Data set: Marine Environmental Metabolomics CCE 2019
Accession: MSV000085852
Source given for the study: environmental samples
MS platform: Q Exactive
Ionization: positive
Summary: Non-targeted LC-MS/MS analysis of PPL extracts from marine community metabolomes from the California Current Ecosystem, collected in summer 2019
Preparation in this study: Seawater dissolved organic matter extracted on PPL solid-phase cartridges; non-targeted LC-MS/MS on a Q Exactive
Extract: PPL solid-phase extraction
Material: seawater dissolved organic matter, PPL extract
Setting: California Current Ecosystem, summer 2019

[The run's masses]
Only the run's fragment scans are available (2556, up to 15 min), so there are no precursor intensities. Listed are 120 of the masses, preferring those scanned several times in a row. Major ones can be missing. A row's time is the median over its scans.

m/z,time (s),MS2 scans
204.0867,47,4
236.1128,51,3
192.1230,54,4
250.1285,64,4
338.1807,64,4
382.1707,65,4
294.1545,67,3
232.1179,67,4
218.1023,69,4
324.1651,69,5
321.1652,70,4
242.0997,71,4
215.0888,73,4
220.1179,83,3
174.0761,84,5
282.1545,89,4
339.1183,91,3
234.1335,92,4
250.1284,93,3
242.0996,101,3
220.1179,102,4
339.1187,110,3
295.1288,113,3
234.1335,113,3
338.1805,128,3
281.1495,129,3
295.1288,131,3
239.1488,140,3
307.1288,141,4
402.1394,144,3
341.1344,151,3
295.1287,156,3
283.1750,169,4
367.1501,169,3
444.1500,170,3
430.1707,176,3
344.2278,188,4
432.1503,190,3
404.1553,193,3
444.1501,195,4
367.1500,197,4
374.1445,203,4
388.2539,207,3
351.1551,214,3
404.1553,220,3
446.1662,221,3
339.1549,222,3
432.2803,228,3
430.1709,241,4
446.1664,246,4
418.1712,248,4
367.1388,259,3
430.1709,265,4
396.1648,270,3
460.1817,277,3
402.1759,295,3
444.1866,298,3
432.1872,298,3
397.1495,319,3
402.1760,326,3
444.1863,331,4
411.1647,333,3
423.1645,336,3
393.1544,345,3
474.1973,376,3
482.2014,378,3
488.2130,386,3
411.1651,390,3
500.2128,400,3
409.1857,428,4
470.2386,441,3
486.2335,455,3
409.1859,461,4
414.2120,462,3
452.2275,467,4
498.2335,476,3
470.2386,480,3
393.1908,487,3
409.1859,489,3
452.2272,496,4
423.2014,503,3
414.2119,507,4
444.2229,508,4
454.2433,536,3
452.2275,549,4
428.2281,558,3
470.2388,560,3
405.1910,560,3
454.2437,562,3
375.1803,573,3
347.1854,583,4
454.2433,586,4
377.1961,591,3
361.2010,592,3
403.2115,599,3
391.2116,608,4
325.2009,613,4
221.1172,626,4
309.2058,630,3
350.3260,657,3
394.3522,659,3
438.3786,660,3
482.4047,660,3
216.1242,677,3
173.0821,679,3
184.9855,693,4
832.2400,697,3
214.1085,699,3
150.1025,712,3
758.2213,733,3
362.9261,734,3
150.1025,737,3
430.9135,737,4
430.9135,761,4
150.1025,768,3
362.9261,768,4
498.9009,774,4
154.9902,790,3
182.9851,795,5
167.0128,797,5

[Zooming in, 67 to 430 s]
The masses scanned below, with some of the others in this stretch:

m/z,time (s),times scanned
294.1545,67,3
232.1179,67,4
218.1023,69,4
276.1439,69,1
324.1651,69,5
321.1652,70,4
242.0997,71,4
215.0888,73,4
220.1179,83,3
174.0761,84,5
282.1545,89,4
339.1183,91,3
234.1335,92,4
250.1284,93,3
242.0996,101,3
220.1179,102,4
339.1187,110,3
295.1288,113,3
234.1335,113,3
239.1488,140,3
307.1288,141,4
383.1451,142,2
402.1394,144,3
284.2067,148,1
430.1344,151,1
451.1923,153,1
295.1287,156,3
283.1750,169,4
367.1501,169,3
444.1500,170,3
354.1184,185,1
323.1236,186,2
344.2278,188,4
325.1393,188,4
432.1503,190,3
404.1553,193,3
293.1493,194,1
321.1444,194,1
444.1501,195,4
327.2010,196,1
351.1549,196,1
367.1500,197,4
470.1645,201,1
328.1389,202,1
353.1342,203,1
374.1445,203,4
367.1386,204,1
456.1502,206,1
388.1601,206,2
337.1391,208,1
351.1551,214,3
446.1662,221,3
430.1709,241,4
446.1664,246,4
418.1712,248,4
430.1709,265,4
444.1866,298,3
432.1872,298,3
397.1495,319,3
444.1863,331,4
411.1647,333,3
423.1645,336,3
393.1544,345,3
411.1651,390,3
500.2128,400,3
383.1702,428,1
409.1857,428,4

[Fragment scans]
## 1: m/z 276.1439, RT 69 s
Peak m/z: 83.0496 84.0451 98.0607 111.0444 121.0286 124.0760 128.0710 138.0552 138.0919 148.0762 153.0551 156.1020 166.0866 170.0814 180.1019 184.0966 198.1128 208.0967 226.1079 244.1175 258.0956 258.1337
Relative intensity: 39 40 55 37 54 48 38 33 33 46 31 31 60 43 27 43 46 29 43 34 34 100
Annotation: Tentative composition C12H22NO6+. Estimated probability 0.88.
Peak formulas, by exact mass:
- 83.0496 C5H7O+
- 84.0451 C4H6NO+
- 98.0607 C5H8NO+
- 111.0444 C6H7O2+
- 121.0286 C7H5O2+
- 124.0760 C7H10NO+
- 128.0710 C6H10NO2+
- 138.0552 C7H8NO2+
- 138.0919 C8H12NO+
- 148.0762 C9H10NO+
- 156.1020 C8H14NO2+
- 166.0866 C9H12NO2+
- 170.0814 C8H12NO3+
- 180.1019 C10H14NO2+
- 184.0966 C9H14NO3+ loss of C3H8O3
- 198.1128 C10H16NO3+ loss of C2H6O3
- 208.0967 C11H14NO3+
- 226.1079 C11H16NO4+
- 258.1337 C12H20NO5+ loss of H2O

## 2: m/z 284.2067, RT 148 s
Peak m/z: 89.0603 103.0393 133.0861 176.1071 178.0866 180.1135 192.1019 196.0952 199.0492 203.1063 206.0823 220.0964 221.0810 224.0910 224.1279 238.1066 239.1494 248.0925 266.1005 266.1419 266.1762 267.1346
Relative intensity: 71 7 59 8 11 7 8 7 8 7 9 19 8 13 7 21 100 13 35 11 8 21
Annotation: Likely formula C12H26O6 ([M+NH4]+, ion C12H30NO6+). Estimated probability 0.87. Class: Organooxygen compounds.
Peak formulas, by exact mass:
- 89.0603 C4H9O2+
- 103.0393 C4H7O3+
- 133.0861 C6H13O3+
- 239.1494 C10H23O6+ loss of C2H7N
Structure candidates for C12H26O6 [M+NH4]+, most likely first:
- 0.41 3,6,9,12,15-Pentaoxaheptadecan-1-ol, CCOCCOCCOCCOCCOCCO
- 0.59 none of these

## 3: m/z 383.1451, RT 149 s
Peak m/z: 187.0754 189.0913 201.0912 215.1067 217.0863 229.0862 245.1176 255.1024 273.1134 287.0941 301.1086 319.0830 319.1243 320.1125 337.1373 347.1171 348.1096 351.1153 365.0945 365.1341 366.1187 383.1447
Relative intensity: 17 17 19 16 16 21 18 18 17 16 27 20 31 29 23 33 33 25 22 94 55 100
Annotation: Tentative composition C17H23N2O8+. This scan alone may not settle the call. Estimated probability 0.87.
Peak formulas, by exact mass:
- 187.0754 C12H11O2+
- 189.0913 C12H13O2+
- 201.0912 C13H13O2+
- 215.1067 C14H15O2+
- 217.0863 C13H13O3+
- 229.0862 C14H13O3+
- 245.1176 C15H17O3+
- 255.1024 C16H15O3+
- 273.1134 C16H17O4+
- 319.0830 C16H15O7+
- 348.1096 C17H18NO7+ loss of H2O + NH3
- 366.1187 C17H20NO8+ loss of NH3
- 383.1447 precursor

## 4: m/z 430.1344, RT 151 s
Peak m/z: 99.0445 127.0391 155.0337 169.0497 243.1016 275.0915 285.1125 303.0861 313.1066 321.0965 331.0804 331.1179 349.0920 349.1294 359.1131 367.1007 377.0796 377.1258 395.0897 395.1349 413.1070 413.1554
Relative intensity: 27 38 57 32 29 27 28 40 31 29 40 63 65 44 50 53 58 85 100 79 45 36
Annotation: Composition C18H24NO11+; not identified further. This scan alone may not settle the call.

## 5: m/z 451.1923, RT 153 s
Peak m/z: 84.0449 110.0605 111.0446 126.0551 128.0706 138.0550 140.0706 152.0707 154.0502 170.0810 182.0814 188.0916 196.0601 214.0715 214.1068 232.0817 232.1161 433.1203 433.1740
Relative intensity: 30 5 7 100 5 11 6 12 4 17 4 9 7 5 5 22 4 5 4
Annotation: Likely formula C18H30N2O11 ([M+H]+, ion C18H31N2O11+). Estimated probability 0.90.
Peak formulas, by exact mass:
- 84.0449 C4H6NO+
- 110.0605 C6H8NO+
- 111.0446 C6H7O2+
- 126.0551 C6H8NO2+
- 128.0706 C6H10NO2+
- 138.0550 C7H8NO2+
- 140.0706 C7H10NO2+
- 152.0707 C8H10NO2+
- 154.0502 C7H8NO3+
- 170.0810 C8H12NO3+
- 182.0814 C9H12NO3+
- 188.0916 C8H14NO4+
- 196.0601 C9H10NO4+
- 214.0715 C9H12NO5+
- 232.0817 C9H14NO6+

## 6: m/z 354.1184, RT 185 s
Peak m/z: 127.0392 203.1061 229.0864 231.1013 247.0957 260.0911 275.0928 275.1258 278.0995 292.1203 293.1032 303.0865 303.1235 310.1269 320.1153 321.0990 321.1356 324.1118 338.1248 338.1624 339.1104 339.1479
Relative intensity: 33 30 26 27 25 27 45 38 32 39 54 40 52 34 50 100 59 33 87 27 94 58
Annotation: Tentative composition C16H20NO8+. Another ion of the same compound would help confirm this.

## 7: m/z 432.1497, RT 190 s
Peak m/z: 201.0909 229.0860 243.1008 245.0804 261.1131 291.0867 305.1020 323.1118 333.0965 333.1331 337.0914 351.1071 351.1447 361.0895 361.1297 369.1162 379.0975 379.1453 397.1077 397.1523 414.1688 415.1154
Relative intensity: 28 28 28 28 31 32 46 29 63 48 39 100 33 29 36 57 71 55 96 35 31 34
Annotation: Composition C18H26NO11+; not identified further. Another ion of the same compound would help confirm this.

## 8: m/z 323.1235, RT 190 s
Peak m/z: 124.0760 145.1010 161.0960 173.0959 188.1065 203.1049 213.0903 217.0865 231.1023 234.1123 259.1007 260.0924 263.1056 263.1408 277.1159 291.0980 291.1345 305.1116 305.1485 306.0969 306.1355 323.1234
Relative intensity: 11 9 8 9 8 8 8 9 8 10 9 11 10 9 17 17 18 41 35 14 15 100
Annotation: Tentative composition C15H19N2O6+.

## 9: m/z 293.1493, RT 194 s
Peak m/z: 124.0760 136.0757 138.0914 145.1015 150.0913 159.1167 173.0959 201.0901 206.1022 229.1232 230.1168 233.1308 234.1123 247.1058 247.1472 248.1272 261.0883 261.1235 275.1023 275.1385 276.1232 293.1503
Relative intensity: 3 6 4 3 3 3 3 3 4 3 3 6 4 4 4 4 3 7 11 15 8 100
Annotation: Composition C15H21N2O4+; not identified further. Estimated probability 1.00.
Peak formulas, by exact mass:
- 124.0760 C7H10NO+
- 136.0757 C8H10NO+
- 138.0914 C8H12NO+
- 145.1015 C11H13+
- 150.0913 C9H12NO+
- 159.1167 C12H15+
- 173.0959 C12H13O+
- 234.1123 C13H16NO3+ loss of C2H5NO
- 261.1235 C14H17N2O3+ loss of CH4O
- 276.1232 C15H18NO4+ loss of NH3
- 293.1503 precursor

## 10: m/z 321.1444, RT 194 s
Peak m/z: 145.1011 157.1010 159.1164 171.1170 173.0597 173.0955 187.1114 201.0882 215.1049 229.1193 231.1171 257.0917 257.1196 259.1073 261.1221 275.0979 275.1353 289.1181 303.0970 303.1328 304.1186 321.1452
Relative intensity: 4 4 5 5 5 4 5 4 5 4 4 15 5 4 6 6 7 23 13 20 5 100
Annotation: Composition C16H21N2O5+; not identified further.

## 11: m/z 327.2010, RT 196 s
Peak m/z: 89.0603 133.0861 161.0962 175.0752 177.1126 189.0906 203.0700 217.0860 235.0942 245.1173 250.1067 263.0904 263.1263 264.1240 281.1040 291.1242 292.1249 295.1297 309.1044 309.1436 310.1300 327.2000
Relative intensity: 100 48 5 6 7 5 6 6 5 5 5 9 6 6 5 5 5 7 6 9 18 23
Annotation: Tentatively heptaethylene glycol, OCCOCCOCCOCCOCCOCCOCCO or a related isomer (C14H30O8, [M+H]+). Estimated probability 0.69.
Peak formulas, by exact mass:
- 89.0603 C4H9O2+
- 133.0861 C6H13O3+
- 161.0962 C11H13O+
- 175.0752 C11H11O2+
- 177.1126 C8H17O4+
- 327.2000 precursor
Structure candidates for C14H30O8 [M+H]+, most likely first:
- 0.14 heptaethylene glycol, OCCOCCOCCOCCOCCOCCOCCO
- 0.86 none of these

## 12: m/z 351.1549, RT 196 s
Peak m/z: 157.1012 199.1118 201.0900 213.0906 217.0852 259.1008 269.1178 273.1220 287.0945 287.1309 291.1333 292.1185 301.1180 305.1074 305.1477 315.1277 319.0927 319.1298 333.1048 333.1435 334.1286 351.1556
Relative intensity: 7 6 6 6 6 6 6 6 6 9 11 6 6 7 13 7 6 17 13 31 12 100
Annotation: Tentative composition C17H23N2O6+.

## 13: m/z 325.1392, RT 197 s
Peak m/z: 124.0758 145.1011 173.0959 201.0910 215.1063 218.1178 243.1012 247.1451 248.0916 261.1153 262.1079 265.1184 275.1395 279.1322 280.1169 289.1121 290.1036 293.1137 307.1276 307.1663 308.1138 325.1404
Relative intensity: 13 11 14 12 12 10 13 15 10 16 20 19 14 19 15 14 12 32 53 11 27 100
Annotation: Composition C15H21N2O6+; not identified further. This scan alone may not settle the call. Estimated probability 0.97.
Peak formulas, by exact mass:
- 124.0758 C7H10NO+
- 145.1011 C11H13+
- 173.0959 C12H13O+
- 201.0910 C13H13O2+
- 218.1178 C13H16NO2+
- 247.1451 C14H19N2O2+ loss of CH2O4
- 248.0916 C13H14NO4+ loss of C2H7NO2
- 262.1079 C14H16NO4+ loss of CH5NO2
- 265.1184 C13H17N2O4+ loss of C2H4O2
- 290.1036 C15H16NO5+ loss of H2O + NH3
- 293.1137 C14H17N2O5+ loss of CH4O
- 308.1138 C15H18NO6+ loss of NH3
- 325.1404 precursor

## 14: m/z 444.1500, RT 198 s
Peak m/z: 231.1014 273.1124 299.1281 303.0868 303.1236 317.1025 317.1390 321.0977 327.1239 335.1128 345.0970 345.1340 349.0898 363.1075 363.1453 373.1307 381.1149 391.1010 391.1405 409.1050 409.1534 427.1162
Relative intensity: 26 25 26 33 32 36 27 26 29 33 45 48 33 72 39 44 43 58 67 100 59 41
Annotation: Likely formula C19H22O11 ([M+NH4]+, ion C19H26NO11+). Estimated probability 0.95.
Peak formulas, by exact mass:
- 231.1014 C14H15O3+
- 273.1124 C16H17O4+
- 299.1281 C18H19O4+
- 303.0868 C16H15O6+
- 303.1236 C17H19O5+
- 317.1025 C17H17O6+
- 317.1390 C18H21O5+
- 321.0977 C16H17O7+
- 335.1128 C17H19O7+
- 345.0970 C18H17O7+
- 363.1075 C18H19O8+

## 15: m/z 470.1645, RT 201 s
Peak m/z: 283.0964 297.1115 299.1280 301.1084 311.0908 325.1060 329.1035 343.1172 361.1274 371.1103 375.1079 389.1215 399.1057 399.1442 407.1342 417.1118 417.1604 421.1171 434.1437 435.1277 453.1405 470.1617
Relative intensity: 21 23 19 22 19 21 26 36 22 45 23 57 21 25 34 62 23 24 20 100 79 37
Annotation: Tentative composition C21H28NO11+.

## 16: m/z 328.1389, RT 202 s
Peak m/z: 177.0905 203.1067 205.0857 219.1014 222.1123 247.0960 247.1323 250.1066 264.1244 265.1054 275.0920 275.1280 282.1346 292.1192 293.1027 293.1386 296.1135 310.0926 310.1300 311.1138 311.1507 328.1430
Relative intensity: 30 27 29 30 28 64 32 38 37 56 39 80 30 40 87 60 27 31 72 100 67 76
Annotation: Neutral losses: NH3 to 311.1138, H2O to 310.1300, H2O + NH3 to 293.1027, 2 H2O to 292.1192.

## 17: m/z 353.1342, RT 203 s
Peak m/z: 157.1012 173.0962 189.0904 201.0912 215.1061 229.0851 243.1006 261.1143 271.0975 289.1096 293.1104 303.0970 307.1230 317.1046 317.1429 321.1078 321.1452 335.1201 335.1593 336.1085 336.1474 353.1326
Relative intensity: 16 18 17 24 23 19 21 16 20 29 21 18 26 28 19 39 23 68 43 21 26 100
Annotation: Neutral losses: NH3 to 336.1085. Low-mass fragments fit 157.1012 C12H13+.

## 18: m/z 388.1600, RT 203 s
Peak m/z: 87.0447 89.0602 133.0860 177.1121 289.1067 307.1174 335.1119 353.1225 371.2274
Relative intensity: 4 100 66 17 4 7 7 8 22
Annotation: Likely formula C17H22O9 ([M+NH4]+, ion C17H26NO9+). Estimated probability 0.86.
Peak formulas, by exact mass:
- 87.0447 C4H7O2+
- 89.0602 C4H9O2+
- 133.0860 C6H13O3+
- 177.1121 C8H17O4+

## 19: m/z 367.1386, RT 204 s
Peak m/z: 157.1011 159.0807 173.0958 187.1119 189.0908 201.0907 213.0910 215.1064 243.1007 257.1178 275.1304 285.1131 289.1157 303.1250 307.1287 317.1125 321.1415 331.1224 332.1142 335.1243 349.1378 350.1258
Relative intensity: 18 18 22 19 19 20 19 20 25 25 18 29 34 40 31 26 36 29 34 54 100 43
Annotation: Likely formula C18H22O8 ([M+H]+, ion C18H23O8+).

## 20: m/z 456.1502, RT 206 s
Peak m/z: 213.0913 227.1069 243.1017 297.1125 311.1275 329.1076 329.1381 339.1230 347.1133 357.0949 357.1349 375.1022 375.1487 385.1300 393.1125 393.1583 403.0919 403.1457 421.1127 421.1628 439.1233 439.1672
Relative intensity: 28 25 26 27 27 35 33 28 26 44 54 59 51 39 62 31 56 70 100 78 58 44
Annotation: Tentative composition C20H26NO11+. This scan alone may not settle the call.

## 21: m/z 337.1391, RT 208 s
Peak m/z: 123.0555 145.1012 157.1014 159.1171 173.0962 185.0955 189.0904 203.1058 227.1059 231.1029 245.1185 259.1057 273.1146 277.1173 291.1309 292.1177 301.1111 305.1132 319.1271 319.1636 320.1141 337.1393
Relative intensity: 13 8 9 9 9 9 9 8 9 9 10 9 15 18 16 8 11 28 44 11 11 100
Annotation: Tentative composition C16H21N2O6+. Estimated probability 0.54.
Peak formulas, by exact mass:
- 123.0555 C6H7N2O+
- 145.1012 C11H13+
- 157.1014 C12H13+
- 159.1171 C12H15+
- 173.0962 C12H13O+
- 231.1029 C14H15O3+
- 245.1185 C15H17O3+ loss of CH4N2O3
- 259.1057 C11H17NO6+•
- 305.1132 C15H17N2O5+ loss of CH4O
- 320.1141 C16H18NO6+ loss of NH3
- 337.1393 precursor

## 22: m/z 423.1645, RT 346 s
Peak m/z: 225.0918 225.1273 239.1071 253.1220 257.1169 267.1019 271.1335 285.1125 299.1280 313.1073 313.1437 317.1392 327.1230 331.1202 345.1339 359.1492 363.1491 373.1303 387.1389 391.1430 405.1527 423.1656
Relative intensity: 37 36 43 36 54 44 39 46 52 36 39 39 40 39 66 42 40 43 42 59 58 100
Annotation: Likely formula C21H26O9 ([M+H]+, ion C21H27O9+). Estimated probability 0.90.
Peak formulas, by exact mass:
- 225.0918 C15H13O2+
- 225.1273 C16H17O+
- 239.1071 C16H15O2+
- 271.1335 C17H19O3+
- 285.1125 C17H17O4+
- 299.1280 C18H19O4+
- 313.1073 C18H17O5+
- 313.1437 C19H21O4+
- 317.1392 C18H21O5+
- 327.1230 C19H19O5+
- 345.1339 C19H21O6+ loss of C2H6O3
- 359.1492 C20H23O6+ loss of CH2O2 + H2O
- 373.1303 C20H21O7+
- 423.1656 precursor

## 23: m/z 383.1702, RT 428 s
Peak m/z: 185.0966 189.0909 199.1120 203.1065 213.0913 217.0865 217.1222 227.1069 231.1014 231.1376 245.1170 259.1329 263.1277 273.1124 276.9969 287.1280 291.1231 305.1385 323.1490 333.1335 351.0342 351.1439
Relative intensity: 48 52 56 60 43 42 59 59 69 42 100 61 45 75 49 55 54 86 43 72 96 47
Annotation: Likely formula C19H26O8 ([M+H]+, ion C19H27O8+). Estimated probability 0.93.
Peak formulas, by exact mass:
- 185.0966 C13H13O+
- 189.0909 C12H13O2+
- 199.1120 C14H15O+
- 203.1065 C13H15O2+
- 217.0865 C13H13O3+
- 217.1222 C14H17O2+
- 231.1014 C14H15O3+
- 259.1329 C16H19O3+
- 263.1277 C15H19O4+
- 273.1124 C16H17O4+
- 287.1280 C17H19O4+
- 291.1231 C16H19O5+ loss of C3H8O3
- 305.1385 C17H21O5+ loss of C2H6O3
- 323.1490 C17H23O6+ loss of C2H4O2
- 333.1335 C18H21O6+
- 351.1439 C18H23O7+ loss of CH4O

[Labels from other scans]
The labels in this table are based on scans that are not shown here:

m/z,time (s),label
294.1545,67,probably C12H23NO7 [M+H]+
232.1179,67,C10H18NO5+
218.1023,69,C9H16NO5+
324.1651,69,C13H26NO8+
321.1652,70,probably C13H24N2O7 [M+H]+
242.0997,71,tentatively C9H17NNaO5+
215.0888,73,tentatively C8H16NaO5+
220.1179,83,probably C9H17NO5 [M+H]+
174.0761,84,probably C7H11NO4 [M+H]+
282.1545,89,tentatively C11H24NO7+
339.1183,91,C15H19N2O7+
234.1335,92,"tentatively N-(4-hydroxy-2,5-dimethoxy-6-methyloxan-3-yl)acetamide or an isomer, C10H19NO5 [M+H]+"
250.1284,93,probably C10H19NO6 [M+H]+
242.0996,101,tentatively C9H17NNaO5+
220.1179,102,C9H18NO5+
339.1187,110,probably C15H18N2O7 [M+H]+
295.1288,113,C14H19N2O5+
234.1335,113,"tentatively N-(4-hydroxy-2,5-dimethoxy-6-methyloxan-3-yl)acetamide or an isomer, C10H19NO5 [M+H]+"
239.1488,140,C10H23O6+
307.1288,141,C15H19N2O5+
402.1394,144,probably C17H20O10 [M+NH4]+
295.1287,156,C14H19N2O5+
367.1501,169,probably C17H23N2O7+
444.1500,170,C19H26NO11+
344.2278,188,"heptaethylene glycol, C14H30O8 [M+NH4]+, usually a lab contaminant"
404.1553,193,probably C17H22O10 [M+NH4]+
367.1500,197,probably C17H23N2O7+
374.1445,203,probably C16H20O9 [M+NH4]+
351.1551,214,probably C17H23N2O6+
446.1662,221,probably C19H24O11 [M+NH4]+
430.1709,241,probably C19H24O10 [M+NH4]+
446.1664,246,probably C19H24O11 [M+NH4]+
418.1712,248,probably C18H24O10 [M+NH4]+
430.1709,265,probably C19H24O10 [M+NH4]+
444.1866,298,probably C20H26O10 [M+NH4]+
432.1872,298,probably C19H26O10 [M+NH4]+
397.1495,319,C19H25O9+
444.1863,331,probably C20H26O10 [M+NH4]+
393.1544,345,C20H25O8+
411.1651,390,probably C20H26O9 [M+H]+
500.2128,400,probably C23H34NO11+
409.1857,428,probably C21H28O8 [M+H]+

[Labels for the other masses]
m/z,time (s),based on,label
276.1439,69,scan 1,tentatively C12H22NO6+
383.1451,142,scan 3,tentatively C17H23N2O8+
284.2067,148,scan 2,probably C12H26O6 [M+NH4]+
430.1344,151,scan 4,probably C18H24NO11+
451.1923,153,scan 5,probably C18H30N2O11 [M+H]+
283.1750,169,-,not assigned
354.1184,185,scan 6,tentatively C16H20NO8+
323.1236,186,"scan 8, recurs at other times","tentatively C15H19N2O6+ (perhaps background, or a peak's tail)"
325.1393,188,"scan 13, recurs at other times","probably C15H21N2O6+ (perhaps background, or a peak's tail)"
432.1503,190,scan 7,probably C18H26NO11+
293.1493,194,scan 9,C15H21N2O4+
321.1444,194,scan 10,probably C16H21N2O5+
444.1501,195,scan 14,probably C19H22O11 [M+NH4]+
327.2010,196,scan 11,"tentatively heptaethylene glycol or an isomer, C14H30O8 [M+H]+, usually a lab contaminant"
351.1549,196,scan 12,tentatively C17H23N2O6+
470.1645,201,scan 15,tentatively C21H28NO11+
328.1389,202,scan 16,not assigned
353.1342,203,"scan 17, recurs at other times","not assigned (perhaps background, or a peak's tail)"
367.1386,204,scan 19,probably C18H22O8 [M+H]+
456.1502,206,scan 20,tentatively C20H26NO11+
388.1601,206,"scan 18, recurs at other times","probably C17H22O9 [M+NH4]+ (perhaps background, or a peak's tail)"
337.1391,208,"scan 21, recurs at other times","tentatively C16H21N2O6+ (perhaps background, or a peak's tail)"
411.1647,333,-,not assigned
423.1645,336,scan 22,probably C21H26O9 [M+H]+
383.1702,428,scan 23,probably C19H26O8 [M+H]+